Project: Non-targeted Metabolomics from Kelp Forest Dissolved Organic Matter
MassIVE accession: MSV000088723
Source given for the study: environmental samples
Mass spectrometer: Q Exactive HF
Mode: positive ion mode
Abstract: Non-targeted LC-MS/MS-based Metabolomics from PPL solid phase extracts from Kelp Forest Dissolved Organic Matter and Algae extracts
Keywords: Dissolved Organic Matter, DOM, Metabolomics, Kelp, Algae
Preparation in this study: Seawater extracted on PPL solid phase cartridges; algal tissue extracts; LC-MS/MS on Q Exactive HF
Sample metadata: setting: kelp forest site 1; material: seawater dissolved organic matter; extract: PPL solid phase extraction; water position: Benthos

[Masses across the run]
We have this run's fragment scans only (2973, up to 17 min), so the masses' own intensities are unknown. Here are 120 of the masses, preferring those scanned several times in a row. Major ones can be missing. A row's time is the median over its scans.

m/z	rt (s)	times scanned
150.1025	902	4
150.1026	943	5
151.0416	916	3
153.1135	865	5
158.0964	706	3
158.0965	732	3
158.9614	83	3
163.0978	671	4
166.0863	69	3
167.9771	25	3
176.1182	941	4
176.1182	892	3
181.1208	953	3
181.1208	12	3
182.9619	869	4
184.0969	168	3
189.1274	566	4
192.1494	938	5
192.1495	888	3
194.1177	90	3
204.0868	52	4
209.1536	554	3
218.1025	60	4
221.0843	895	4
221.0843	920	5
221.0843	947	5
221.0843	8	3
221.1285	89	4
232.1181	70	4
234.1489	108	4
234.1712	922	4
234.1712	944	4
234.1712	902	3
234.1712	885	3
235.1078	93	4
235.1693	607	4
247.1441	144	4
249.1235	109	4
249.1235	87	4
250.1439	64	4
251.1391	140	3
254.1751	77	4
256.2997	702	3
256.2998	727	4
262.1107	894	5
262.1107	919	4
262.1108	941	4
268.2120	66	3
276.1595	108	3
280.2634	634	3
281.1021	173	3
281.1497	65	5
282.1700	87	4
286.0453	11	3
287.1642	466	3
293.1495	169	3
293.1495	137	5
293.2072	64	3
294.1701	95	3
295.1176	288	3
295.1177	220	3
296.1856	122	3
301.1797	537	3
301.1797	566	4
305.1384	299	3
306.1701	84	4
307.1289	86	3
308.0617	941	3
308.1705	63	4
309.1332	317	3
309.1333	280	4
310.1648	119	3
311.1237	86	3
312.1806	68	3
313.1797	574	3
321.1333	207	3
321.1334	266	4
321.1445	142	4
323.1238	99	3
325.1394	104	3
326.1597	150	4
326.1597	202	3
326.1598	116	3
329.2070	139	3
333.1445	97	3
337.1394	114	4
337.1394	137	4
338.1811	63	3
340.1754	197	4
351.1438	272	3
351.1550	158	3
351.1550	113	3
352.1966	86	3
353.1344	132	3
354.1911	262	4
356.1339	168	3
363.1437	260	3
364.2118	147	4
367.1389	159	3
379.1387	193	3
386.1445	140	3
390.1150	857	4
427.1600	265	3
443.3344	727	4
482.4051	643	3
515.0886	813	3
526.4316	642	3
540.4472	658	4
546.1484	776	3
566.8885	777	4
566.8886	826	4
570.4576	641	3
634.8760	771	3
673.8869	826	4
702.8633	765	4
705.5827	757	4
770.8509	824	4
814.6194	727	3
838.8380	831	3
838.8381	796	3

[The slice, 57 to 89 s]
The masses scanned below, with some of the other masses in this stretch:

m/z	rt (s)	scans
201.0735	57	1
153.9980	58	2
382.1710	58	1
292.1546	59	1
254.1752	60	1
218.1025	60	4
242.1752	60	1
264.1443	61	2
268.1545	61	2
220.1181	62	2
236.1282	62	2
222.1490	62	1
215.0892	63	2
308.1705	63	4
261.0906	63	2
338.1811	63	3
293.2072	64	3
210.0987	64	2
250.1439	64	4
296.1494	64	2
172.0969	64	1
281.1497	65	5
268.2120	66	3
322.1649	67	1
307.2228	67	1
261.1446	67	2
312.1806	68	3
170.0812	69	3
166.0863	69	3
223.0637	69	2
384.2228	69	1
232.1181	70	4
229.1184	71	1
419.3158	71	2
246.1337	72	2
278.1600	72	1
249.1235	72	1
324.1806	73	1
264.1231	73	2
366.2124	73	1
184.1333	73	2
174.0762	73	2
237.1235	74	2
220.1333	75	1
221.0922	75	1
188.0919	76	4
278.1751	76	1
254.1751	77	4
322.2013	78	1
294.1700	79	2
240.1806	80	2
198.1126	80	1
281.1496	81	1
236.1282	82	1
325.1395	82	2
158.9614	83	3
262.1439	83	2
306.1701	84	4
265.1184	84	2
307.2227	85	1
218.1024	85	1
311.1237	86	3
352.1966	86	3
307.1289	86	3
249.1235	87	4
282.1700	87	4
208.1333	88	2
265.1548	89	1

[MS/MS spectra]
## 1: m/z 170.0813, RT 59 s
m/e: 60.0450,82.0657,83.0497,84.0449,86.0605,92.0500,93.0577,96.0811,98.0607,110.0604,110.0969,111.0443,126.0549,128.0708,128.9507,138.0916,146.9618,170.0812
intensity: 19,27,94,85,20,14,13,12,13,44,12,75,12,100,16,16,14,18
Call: Composition C8H12NO3+; not identified further. May be an in-source fragment. Estimated probability 1.00.
Assigned peaks:
  m/z 60.0450 C2H6NO+
  m/z 82.0657 C5H8N+ loss of C3H4O3
  m/z 83.0497 C5H7O+ loss of C3H5NO2
  m/z 84.0449 C4H6NO+ loss of C4H6O2
  m/z 86.0605 C4H8NO+ loss of C4H4O2
  m/z 92.0500 C6H6N+ loss of C2H6O3
  m/z 93.0577 C6H7N+•
  m/z 96.0811 C6H10N+ loss of C2H2O3
  m/z 98.0607 C5H8NO+ loss of C3H4O2
  m/z 110.0604 C6H8NO+ loss of C2H4O2
  m/z 111.0443 C6H7O2+ loss of C2H5NO
  m/z 126.0549 C6H8NO2+ loss of C2H4O
  m/z 128.0708 C6H10NO2+ loss of C2H2O
  m/z 170.0812 C8H12NO3+ precursor

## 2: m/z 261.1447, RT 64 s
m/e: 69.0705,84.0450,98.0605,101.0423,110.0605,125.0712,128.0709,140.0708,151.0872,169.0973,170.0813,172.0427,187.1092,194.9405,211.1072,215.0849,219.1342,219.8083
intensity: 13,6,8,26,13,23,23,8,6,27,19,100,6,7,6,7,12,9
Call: Tentative composition C11H21N2O5+. Estimated probability 0.53.
Assigned peaks:
  m/z 69.0705 C5H9+
  m/z 84.0450 C4H6NO+
  m/z 98.0605 C5H8NO+
  m/z 110.0605 C6H8NO+
  m/z 125.0712 C6H9N2O+
  m/z 128.0709 C6H10NO2+
  m/z 140.0708 C7H10NO2+
  m/z 151.0872 C8H11N2O+
  m/z 169.0973 C8H13N2O2+ loss of C3H8O3
  m/z 170.0813 C8H12NO3+ loss of C3H9NO2
  m/z 187.1092 C8H15N2O3+ loss of C3H6O2
  m/z 219.1342 C9H19N2O4+ loss of C2H2O

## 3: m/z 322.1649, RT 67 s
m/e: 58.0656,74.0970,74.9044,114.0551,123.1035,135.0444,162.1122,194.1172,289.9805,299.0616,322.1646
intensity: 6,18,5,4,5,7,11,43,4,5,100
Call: Tentative composition C17H24NO5+. Estimated probability 0.59.
Assigned peaks:
  m/z 58.0656 C3H8N+
  m/z 74.0970 C4H12N+
  m/z 114.0551 C5H8NO2+
  m/z 135.0444 C8H7O2+
  m/z 162.1122 C7H16NO3+
  m/z 194.1172 C11H16NO2+
  m/z 322.1646 C17H24NO5+ precursor

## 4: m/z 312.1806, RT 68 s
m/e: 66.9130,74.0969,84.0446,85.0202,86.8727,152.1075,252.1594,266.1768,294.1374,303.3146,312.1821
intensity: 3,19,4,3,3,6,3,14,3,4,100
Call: Tentative composition C16H26NO5+. Estimated probability 0.82.
Assigned peaks:
  m/z 74.0969 C4H12N+
  m/z 84.0446 C4H6NO+
  m/z 152.1075 C9H14NO+
  m/z 252.1594 C14H22NO3+ loss of C2H4O2
  m/z 312.1821 C16H26NO5+ precursor

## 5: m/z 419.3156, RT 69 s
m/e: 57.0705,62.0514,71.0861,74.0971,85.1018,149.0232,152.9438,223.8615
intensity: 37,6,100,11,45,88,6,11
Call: Ion C26H43O4+, likely [M+H]+ of C26H42O4; structure open. Estimated probability 0.97. Likely class: Benzene and substituted derivatives.
Assigned peaks:
  m/z 57.0705 C4H9+
  m/z 71.0861 C5H11+
  m/z 85.1018 C6H13+
  m/z 149.0232 C8H5O3+

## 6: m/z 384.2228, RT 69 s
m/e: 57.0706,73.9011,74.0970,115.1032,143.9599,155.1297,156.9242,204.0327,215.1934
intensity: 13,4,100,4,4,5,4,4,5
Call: Tentative composition C16H34NO9+. Another ion of the same compound would help confirm this. Estimated probability 0.79.
Assigned peaks:
  m/z 57.0706 C4H9+
  m/z 74.0970 C4H12N+

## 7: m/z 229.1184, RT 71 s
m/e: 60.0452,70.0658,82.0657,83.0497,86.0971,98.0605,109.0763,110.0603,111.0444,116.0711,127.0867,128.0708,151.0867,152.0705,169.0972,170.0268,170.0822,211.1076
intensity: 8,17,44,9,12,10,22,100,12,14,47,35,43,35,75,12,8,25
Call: Composition C10H17N2O4+; not identified further. Estimated probability 1.00.
Structure candidates for C10H18N2O5 [M+H-H2O]+, most likely first:
  CC(=O)NC1C(O)OC(C)C(O)C1NC(C)=O, p=5%
  2,4-diacetamido-2,4,6-trideoxy-altrose, CC(=O)NC1C(C)OC(O)C(NC(C)=O)C1O, p=5%
  something else, p=90%
Assigned peaks:
  m/z 60.0452 C2H6NO+
  m/z 70.0658 C4H8N+
  m/z 82.0657 C5H8N+
  m/z 83.0497 C5H7O+
  m/z 86.0971 C5H12N+
  m/z 98.0605 C5H8NO+
  m/z 109.0763 C6H9N2+
  m/z 110.0603 C6H8NO+
  m/z 111.0444 C6H7O2+
  m/z 116.0711 C5H10NO2+
  m/z 127.0867 C6H11N2O+
  m/z 128.0708 C6H10NO2+
  m/z 151.0867 C8H11N2O+ loss of C2H6O3
  m/z 152.0705 C8H10NO2+ loss of C2H7NO2
  m/z 169.0972 C8H13N2O2+ loss of C2H4O2
  m/z 170.0822 C8H12NO3+ loss of C2H5NO
  m/z 211.1076 C10H15N2O3+ loss of H2O

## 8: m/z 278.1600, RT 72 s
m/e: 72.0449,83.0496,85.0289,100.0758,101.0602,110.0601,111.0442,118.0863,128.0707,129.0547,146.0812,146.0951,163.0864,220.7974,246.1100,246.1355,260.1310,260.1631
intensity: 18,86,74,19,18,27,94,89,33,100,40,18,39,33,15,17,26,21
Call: Tentative composition C12H24NO6+. Estimated probability 0.76.
Assigned peaks:
  m/z 72.0449 C3H6NO+
  m/z 83.0496 C5H7O+
  m/z 85.0289 C4H5O2+
  m/z 100.0758 C5H10NO+
  m/z 101.0602 C5H9O2+
  m/z 110.0601 C6H8NO+
  m/z 111.0442 C6H7O2+
  m/z 118.0863 C5H12NO2+
  m/z 128.0707 C6H10NO2+
  m/z 129.0547 C6H9O3+
  m/z 146.0812 C6H12NO3+

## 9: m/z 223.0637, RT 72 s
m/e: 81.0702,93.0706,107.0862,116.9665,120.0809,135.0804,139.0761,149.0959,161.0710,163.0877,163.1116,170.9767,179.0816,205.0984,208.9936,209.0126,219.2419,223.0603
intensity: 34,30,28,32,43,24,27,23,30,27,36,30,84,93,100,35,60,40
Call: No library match. Formula: undetermined. By mass alone: 161.0710 C9H9N2O+, 135.0804 C9H11O+, 120.0809 C8H10N+, 107.0862 C8H11+, 81.0702 C6H9+.

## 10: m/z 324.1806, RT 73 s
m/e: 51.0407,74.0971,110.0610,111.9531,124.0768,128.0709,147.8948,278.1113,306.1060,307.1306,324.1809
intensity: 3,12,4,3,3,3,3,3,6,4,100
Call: Tentative composition C17H26NO5+. This scan alone may not settle the call. Estimated probability 0.88.
Assigned peaks:
  m/z 74.0971 C4H12N+
  m/z 110.0610 C6H8NO+
  m/z 124.0768 C7H10NO+
  m/z 128.0709 C6H10NO2+
  m/z 324.1809 C17H26NO5+ precursor

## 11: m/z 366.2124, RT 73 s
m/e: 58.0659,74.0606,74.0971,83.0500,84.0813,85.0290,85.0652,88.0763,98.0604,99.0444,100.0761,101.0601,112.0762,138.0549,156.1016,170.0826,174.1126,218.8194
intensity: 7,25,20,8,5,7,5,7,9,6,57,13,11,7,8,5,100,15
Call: Ion C16H32NO8+, likely [M+H]+ of C16H31NO8; structure open. Estimated probability 0.96. Likely class: Organooxygen compounds.
Assigned peaks:
  m/z 58.0659 C3H8N+
  m/z 74.0606 C3H8NO+
  m/z 74.0971 C4H12N+
  m/z 83.0500 C5H7O+
  m/z 84.0813 C5H10N+
  m/z 85.0290 C4H5O2+
  m/z 85.0652 C5H9O+
  m/z 88.0763 C4H10NO+
  m/z 98.0604 C5H8NO+
  m/z 99.0444 C5H7O2+
  m/z 100.0761 C5H10NO+
  m/z 101.0601 C5H9O2+
  m/z 112.0762 C6H10NO+
  m/z 138.0549 C7H8NO2+
  m/z 156.1016 C8H14NO2+
  m/z 170.0826 C8H12NO3+
  m/z 174.1126 C8H16NO3+

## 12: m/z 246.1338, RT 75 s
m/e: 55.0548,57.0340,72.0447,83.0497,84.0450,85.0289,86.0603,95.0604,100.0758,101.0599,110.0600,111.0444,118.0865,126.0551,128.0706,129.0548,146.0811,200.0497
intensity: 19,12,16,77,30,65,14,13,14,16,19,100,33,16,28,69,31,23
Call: Composition C11H20NO5+; not identified further. Estimated probability 0.97.
Assigned peaks:
  m/z 55.0548 C4H7+
  m/z 57.0340 C3H5O+
  m/z 72.0447 C3H6NO+
  m/z 83.0497 C5H7O+
  m/z 84.0450 C4H6NO+
  m/z 85.0289 C4H5O2+
  m/z 86.0603 C4H8NO+
  m/z 100.0758 C5H10NO+
  m/z 101.0599 C5H9O2+
  m/z 110.0600 C6H8NO+
  m/z 111.0444 C6H7O2+
  m/z 118.0865 C5H12NO2+
  m/z 126.0551 C6H8NO2+
  m/z 128.0706 C6H10NO2+
  m/z 129.0548 C6H9O3+
  m/z 146.0811 C6H12NO3+

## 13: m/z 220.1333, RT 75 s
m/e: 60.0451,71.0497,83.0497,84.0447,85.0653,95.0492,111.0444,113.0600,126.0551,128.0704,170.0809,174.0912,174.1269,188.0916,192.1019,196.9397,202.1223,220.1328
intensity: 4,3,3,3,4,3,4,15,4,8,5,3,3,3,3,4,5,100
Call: Tentative composition C13H18NO2+. Estimated probability 0.86.
Assigned peaks:
  m/z 60.0451 C2H6NO+
  m/z 71.0497 C4H7O+
  m/z 83.0497 C5H7O+
  m/z 84.0447 C4H6NO+
  m/z 85.0653 C5H9O+
  m/z 95.0492 C6H7O+
  m/z 111.0444 C6H7O2+
  m/z 113.0600 C6H9O2+
  m/z 126.0551 C6H8NO2+ loss of C7H10
  m/z 128.0704 C6H10NO2+ loss of C7H8
  m/z 174.0912 C11H12NO+ loss of C2H6O
  m/z 192.1019 C11H14NO2+ loss of C2H4
  m/z 202.1223 C13H16NO+ loss of H2O
  m/z 220.1328 C13H18NO2+ precursor

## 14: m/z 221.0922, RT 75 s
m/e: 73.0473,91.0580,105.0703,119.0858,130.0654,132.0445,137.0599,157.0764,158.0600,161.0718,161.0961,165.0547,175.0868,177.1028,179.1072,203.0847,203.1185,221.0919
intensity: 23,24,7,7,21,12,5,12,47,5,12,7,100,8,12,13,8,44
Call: Ion C11H13N2O3+, likely [M+H]+ of C11H12N2O3; structure open. Estimated probability 0.87.
Structure candidates for C11H12N2O3 [M+H]+, most likely first:
  Oxindolylalanine, NC(CC1C(=O)Nc2ccccc21)C(=O)O, p=47%
  O=C(O)C1CC2c3ccccc3NOC2N1, p=4%
  something else, p=49%
Assigned peaks:
  m/z 105.0703 C8H9+
  m/z 119.0858 C9H11+
  m/z 130.0654 C9H8N+ loss of C2H5NO3
  m/z 132.0445 C8H6NO+ loss of C3H7NO2
  m/z 137.0599 C8H9O2+ loss of C3H4N2O
  m/z 157.0764 C10H9N2+ loss of CH2O2 + H2O
  m/z 158.0600 C10H8NO+ loss of CH5NO2
  m/z 161.0718 C9H9N2O+ loss of C2H4O2
  m/z 165.0547 C9H9O3+ loss of C2H4N2
  m/z 175.0868 C10H11N2O+ loss of CH2O2
  m/z 177.1028 C10H13N2O+ loss of CO2
  m/z 221.0919 C11H13N2O3+ precursor

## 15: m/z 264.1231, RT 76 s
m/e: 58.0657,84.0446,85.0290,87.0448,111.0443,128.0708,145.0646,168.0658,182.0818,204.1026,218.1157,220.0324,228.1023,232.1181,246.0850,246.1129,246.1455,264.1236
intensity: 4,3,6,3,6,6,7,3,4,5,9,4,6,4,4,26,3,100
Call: Composition C14H18NO4+; not identified further. Estimated probability 1.00.
Assigned peaks:
  m/z 58.0657 C3H8N+
  m/z 84.0446 C4H6NO+
  m/z 85.0290 C4H5O2+
  m/z 87.0448 C4H7O2+
  m/z 111.0443 C6H7O2+
  m/z 128.0708 C6H10NO2+
  m/z 145.0646 C10H9O+
  m/z 168.0658 C8H10NO3+ loss of C6H8O
  m/z 182.0818 C9H12NO3+ loss of C5H6O
  m/z 204.1026 C12H14NO2+ loss of C2H4O2
  m/z 228.1023 C14H14NO2+ loss of 2 H2O
  m/z 246.1129 C14H16NO3+ loss of H2O
  m/z 264.1236 C14H18NO4+ precursor

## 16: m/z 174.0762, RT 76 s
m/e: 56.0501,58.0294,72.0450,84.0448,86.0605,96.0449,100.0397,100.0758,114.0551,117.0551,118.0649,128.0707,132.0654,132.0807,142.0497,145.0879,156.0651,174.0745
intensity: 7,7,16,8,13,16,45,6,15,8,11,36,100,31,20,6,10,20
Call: Composition C7H12NO4+; not identified further. Estimated probability 1.00.
Assigned peaks:
  m/z 56.0501 C3H6N+
  m/z 58.0294 C2H4NO+
  m/z 72.0450 C3H6NO+
  m/z 84.0448 C4H6NO+ loss of C3H6O3
  m/z 86.0605 C4H8NO+ loss of C3H4O3
  m/z 96.0449 C5H6NO+ loss of C2H6O3
  m/z 100.0397 C4H6NO2+ loss of C3H6O2
  m/z 100.0758 C5H10NO+ loss of C2H2O3
  m/z 114.0551 C5H8NO2+ loss of C2H4O2
  m/z 117.0551 C5H9O3+ loss of C2H3NO
  m/z 128.0707 C6H10NO2+ loss of CH2O2
  m/z 132.0654 C5H10NO3+ loss of C2H2O
  m/z 142.0497 C6H8NO3+ loss of CH4O
  m/z 156.0651 C7H10NO3+ loss of H2O

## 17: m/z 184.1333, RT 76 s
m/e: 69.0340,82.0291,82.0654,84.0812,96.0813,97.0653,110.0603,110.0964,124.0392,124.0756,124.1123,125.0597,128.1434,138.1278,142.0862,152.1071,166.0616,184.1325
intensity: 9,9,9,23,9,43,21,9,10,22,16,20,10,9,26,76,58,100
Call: Composition C10H18NO2+; not identified further. Estimated probability 1.00.
Assigned peaks:
  m/z 69.0340 C4H5O+
  m/z 82.0291 C4H4NO+
  m/z 82.0654 C5H8N+
  m/z 84.0812 C5H10N+
  m/z 96.0813 C6H10N+ loss of C4H8O2
  m/z 97.0653 C6H9O+ loss of C4H9NO
  m/z 110.0603 C6H8NO+ loss of C4H10O
  m/z 110.0964 C7H12N+ loss of C3H6O2
  m/z 124.0756 C7H10NO+ loss of C3H8O
  m/z 124.1123 C8H14N+ loss of C2H4O2
  m/z 125.0597 C7H9O2+ loss of C3H9N
  m/z 128.1434 C8H18N+ loss of C2O2
  m/z 138.1278 C9H16N+ loss of CH2O2
  m/z 142.0862 C7H12NO2+ loss of C3H6
  m/z 152.1071 C9H14NO+ loss of CH4O
  m/z 184.1325 C10H18NO2+ precursor

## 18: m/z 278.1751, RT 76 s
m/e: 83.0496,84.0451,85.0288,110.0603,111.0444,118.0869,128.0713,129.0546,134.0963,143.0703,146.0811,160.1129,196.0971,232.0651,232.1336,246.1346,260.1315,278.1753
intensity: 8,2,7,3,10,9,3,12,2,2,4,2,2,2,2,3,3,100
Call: Composition C16H24NO3+; not identified further. Estimated probability 0.99.
Assigned peaks:
  m/z 83.0496 C5H7O+
  m/z 84.0451 C4H6NO+
  m/z 85.0288 C4H5O2+
  m/z 110.0603 C6H8NO+
  m/z 111.0444 C6H7O2+
  m/z 118.0869 C5H12NO2+
  m/z 128.0713 C6H10NO2+
  m/z 129.0546 C6H9O3+
  m/z 134.0963 C9H12N+
  m/z 143.0703 C7H11O3+
  m/z 146.0811 C6H12NO3+
  m/z 160.1129 C11H14N+
  m/z 196.0971 C10H14NO3+ loss of C6H10
  m/z 232.1336 C14H18NO2+ loss of C2H6O
  m/z 278.1753 C16H24NO3+ precursor

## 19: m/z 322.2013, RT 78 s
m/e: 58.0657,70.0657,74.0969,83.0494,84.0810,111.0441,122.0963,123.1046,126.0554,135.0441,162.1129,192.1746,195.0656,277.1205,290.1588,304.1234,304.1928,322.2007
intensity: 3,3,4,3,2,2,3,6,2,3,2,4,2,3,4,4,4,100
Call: Tentative composition C18H28NO4+. Estimated probability 0.88.
Assigned peaks:
  m/z 58.0657 C3H8N+
  m/z 70.0657 C4H8N+
  m/z 74.0969 C4H12N+
  m/z 83.0494 C5H7O+
  m/z 84.0810 C5H10N+
  m/z 111.0441 C6H7O2+
  m/z 122.0963 C8H12N+
  m/z 126.0554 C6H8NO2+
  m/z 135.0441 C8H7O2+
  m/z 162.1129 C7H16NO3+
  m/z 192.1746 C13H22N+
  m/z 195.0656 C10H11O4+
  m/z 322.2007 C18H28NO4+ precursor

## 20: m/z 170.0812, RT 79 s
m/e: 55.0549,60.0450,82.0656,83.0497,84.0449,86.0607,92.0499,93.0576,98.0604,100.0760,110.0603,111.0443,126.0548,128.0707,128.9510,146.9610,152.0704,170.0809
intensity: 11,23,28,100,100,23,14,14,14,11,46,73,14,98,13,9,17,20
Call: Composition C8H12NO3+; not identified further. Estimated probability 1.00.
Assigned peaks:
  m/z 55.0549 C4H7+
  m/z 60.0450 C2H6NO+
  m/z 82.0656 C5H8N+ loss of C3H4O3
  m/z 83.0497 C5H7O+ loss of C3H5NO2
  m/z 84.0449 C4H6NO+ loss of C4H6O2
  m/z 86.0607 C4H8NO+ loss of C4H4O2
  m/z 92.0499 C6H6N+ loss of C2H6O3
  m/z 93.0576 C6H7N+•
  m/z 98.0604 C5H8NO+ loss of C3H4O2
  m/z 100.0760 C5H10NO+ loss of C3H2O2
  m/z 110.0603 C6H8NO+ loss of C2H4O2
  m/z 111.0443 C6H7O2+ loss of C2H5NO
  m/z 126.0548 C6H8NO2+ loss of C2H4O
  m/z 128.0707 C6H10NO2+ loss of C2H2O
  m/z 152.0704 C8H10NO2+ loss of H2O
  m/z 170.0809 C8H12NO3+ precursor

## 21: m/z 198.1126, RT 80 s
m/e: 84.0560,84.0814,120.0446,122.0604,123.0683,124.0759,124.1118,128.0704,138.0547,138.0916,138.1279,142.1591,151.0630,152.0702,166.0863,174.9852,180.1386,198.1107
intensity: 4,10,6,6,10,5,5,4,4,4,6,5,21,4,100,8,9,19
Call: Ion C10H16NO3+, likely [M+H]+ of C10H15NO3; structure open. Estimated probability 0.93.
Assigned peaks:
  m/z 84.0814 C5H10N+
  m/z 120.0446 C7H6NO+
  m/z 122.0604 C7H8NO+ loss of C3H8O2
  m/z 124.0759 C7H10NO+ loss of C3H6O2
  m/z 124.1118 C8H14N+ loss of C2H2O3
  m/z 128.0704 C6H10NO2+ loss of C4H6O
  m/z 138.0916 C8H12NO+ loss of C2H4O2
  m/z 151.0630 C8H9NO2+•
  m/z 166.0863 C9H12NO2+ loss of CH4O
  m/z 198.1107 C10H16NO3+ precursor

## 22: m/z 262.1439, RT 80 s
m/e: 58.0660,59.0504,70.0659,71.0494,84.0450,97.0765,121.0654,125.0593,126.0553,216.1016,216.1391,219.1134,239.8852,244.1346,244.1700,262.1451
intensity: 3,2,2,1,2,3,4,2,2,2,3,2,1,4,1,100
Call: Composition C15H20NO3+; not identified further. Estimated probability 0.95.
Assigned peaks:
  m/z 58.0660 C3H8N+
  m/z 70.0659 C4H8N+
  m/z 71.0494 C4H7O+
  m/z 84.0450 C4H6NO+
  m/z 121.0654 C8H9O+
  m/z 125.0593 C7H9O2+
  m/z 126.0553 C6H8NO2+
  m/z 216.1016 C13H14NO2+ loss of C2H6O
  m/z 216.1391 C14H18NO+ loss of CH2O2
  m/z 244.1346 C15H18NO2+ loss of H2O
  m/z 262.1451 C15H20NO3+ precursor

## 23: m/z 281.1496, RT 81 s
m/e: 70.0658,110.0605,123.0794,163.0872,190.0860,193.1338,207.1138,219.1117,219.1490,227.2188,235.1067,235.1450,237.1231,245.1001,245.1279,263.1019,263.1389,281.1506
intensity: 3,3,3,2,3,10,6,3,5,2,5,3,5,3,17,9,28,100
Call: Composition C14H21N2O4+; not identified further. Estimated probability 0.97.
Assigned peaks:
  m/z 70.0658 C4H8N+
  m/z 110.0605 C6H8NO+
  m/z 163.0872 C9H11N2O+
  m/z 190.0860 C11H12NO2+ loss of C3H9NO2
  m/z 193.1338 C11H17N2O+ loss of C3H4O3
  m/z 207.1138 C11H15N2O2+ loss of C3H6O2
  m/z 219.1490 C13H19N2O+ loss of CH2O3
  m/z 235.1450 C13H19N2O2+ loss of CH2O2
  m/z 237.1231 C12H17N2O3+ loss of C2H4O
  m/z 263.1389 C14H19N2O3+ loss of H2O
  m/z 281.1506 C14H21N2O4+ precursor

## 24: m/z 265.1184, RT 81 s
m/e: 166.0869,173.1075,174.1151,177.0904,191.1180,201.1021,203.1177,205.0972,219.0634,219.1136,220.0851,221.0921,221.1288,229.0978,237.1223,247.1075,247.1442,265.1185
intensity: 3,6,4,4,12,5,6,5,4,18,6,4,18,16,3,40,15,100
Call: Composition C13H17N2O4+; not identified further. Estimated probability 1.00.
Assigned peaks:
  m/z 166.0869 C9H12NO2+ loss of C4H5NO2
  m/z 173.1075 C11H13N2+ loss of C2H4O4
  m/z 174.1151 C11H14N2+•
  m/z 191.1180 C11H15N2O+ loss of C2H2O3
  m/z 201.1021 C12H13N2O+ loss of CH2O2 + H2O
  m/z 203.1177 C12H15N2O+ loss of CH2O3
  m/z 205.0972 C11H13N2O2+ loss of C2H4O2
  m/z 219.1136 C12H15N2O2+ loss of CH2O2
  m/z 220.0851 C11H12N2O3+•
  m/z 221.0921 C11H13N2O3+ loss of C2H4O
  m/z 221.1288 C12H17N2O2+ loss of CO2
  m/z 229.0978 C13H13N2O2+ loss of 2 H2O
  m/z 247.1075 C13H15N2O3+ loss of H2O
  m/z 265.1185 C13H17N2O4+ precursor

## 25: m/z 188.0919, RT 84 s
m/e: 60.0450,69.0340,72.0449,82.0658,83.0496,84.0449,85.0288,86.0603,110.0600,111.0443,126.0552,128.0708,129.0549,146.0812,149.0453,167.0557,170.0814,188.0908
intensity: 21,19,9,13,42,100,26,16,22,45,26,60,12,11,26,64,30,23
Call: Composition C8H14NO4+; not identified further. Estimated probability 1.00. Likely class: Organooxygen compounds.
Assigned peaks:
  m/z 60.0450 C2H6NO+
  m/z 69.0340 C4H5O+
  m/z 72.0449 C3H6NO+
  m/z 82.0658 C5H8N+
  m/z 83.0496 C5H7O+
  m/z 84.0449 C4H6NO+
  m/z 85.0288 C4H5O2+
  m/z 86.0603 C4H8NO+
  m/z 110.0600 C6H8NO+ loss of C2H6O3
  m/z 111.0443 C6H7O2+ loss of C2H7NO2
  m/z 126.0552 C6H8NO2+ loss of C2H6O2
  m/z 128.0708 C6H10NO2+ loss of C2H4O2
  m/z 129.0549 C6H9O3+ loss of C2H5NO
  m/z 146.0812 C6H12NO3+ loss of C2H2O
  m/z 170.0814 C8H12NO3+ loss of H2O
  m/z 188.0908 C8H14NO4+ precursor

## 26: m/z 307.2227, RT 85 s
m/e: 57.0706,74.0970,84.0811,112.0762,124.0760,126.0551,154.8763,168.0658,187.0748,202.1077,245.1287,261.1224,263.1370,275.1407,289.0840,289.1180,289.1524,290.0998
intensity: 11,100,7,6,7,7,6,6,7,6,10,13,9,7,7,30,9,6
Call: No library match. Formula: undetermined. By mass alone: 84.0811 C5H10N+, 74.0970 C4H12N+.

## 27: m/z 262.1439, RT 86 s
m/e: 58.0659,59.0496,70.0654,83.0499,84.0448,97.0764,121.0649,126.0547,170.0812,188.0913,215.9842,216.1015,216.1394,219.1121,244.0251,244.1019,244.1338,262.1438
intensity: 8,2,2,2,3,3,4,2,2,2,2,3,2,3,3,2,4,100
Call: Composition C15H20NO3+; not identified further. Estimated probability 0.96.
Assigned peaks:
  m/z 58.0659 C3H8N+
  m/z 59.0496 C3H7O+
  m/z 70.0654 C4H8N+
  m/z 83.0499 C5H7O+
  m/z 84.0448 C4H6NO+
  m/z 121.0649 C8H9O+
  m/z 126.0547 C6H8NO2+
  m/z 170.0812 C8H12NO3+ loss of C7H8
  m/z 216.1015 C13H14NO2+ loss of C2H6O
  m/z 216.1394 C14H18NO+ loss of CH2O2
  m/z 244.1338 C15H18NO2+ loss of H2O
  m/z 262.1438 C15H20NO3+ precursor

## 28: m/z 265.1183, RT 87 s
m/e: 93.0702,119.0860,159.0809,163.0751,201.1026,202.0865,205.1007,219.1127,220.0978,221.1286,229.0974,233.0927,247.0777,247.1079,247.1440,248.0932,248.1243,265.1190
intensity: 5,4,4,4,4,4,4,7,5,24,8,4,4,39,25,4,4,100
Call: Composition C13H17N2O4+; not identified further. Estimated probability 0.99.
Assigned peaks:
  m/z 93.0702 C7H9+
  m/z 119.0860 C9H11+
  m/z 159.0809 C11H11O+
  m/z 163.0751 C10H11O2+
  m/z 201.1026 C12H13N2O+ loss of CH2O2 + H2O
  m/z 202.0865 C12H12NO2+ loss of CH5NO2
  m/z 219.1127 C12H15N2O2+ loss of CH2O2
  m/z 220.0978 C12H14NO3+ loss of CH3NO
  m/z 221.1286 C12H17N2O2+ loss of CO2
  m/z 229.0974 C13H13N2O2+ loss of 2 H2O
  m/z 233.0927 C12H13N2O3+ loss of CH4O
  m/z 247.1079 C13H15N2O3+ loss of H2O
  m/z 248.0932 C13H14NO4+ loss of NH3
  m/z 265.1190 C13H17N2O4+ precursor

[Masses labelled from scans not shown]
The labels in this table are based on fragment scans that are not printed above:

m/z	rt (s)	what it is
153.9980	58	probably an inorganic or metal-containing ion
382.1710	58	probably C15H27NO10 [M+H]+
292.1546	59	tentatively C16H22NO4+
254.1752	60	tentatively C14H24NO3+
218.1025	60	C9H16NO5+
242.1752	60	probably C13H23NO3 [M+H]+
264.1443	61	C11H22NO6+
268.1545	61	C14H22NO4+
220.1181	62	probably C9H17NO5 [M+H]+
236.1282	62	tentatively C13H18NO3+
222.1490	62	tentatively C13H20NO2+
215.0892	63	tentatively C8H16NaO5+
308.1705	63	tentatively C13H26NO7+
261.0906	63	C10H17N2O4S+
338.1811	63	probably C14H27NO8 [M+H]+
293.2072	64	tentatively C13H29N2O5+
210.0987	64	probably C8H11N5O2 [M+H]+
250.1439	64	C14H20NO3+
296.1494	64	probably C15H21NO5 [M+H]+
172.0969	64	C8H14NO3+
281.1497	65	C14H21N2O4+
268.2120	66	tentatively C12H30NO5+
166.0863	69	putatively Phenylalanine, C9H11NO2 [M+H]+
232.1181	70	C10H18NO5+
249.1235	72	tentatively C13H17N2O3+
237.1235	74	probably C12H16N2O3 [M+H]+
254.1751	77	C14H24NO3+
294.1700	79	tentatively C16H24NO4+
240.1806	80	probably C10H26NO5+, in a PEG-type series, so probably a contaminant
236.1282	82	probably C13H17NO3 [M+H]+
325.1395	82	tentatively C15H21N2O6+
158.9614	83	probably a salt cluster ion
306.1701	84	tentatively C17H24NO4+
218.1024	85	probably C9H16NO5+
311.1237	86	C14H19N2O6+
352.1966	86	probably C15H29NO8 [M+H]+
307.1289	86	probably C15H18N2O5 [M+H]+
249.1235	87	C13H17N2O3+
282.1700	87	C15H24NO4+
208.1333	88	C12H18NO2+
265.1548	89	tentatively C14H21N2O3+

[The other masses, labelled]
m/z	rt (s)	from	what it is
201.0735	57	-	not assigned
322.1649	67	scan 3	tentatively C17H24NO5+
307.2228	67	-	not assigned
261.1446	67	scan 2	tentatively C11H21N2O5+
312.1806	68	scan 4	tentatively C16H26NO5+
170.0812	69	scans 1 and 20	C8H12NO3+
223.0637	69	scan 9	not assigned
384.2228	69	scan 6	tentatively C16H34NO9+
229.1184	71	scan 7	C10H17N2O4+
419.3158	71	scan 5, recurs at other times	probably C26H42O4 [M+H]+ (perhaps background, or a peak's tail)
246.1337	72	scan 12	C11H20NO5+
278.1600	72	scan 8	tentatively C12H24NO6+
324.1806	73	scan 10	tentatively C17H26NO5+
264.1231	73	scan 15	C14H18NO4+
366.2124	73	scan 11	probably C16H31NO8 [M+H]+
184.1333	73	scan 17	C10H18NO2+
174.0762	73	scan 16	C7H12NO4+
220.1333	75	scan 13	tentatively C13H18NO2+
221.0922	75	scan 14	probably C11H12N2O3 [M+H]+
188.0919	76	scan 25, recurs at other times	C8H14NO4+ (perhaps background, or a peak's tail)
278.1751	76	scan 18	C16H24NO3+
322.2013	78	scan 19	tentatively C18H28NO4+
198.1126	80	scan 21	probably C10H15NO3 [M+H]+
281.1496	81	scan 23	C14H21N2O4+
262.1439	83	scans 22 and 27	C15H20NO3+
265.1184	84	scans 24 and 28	C13H17N2O4+
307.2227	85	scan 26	not assigned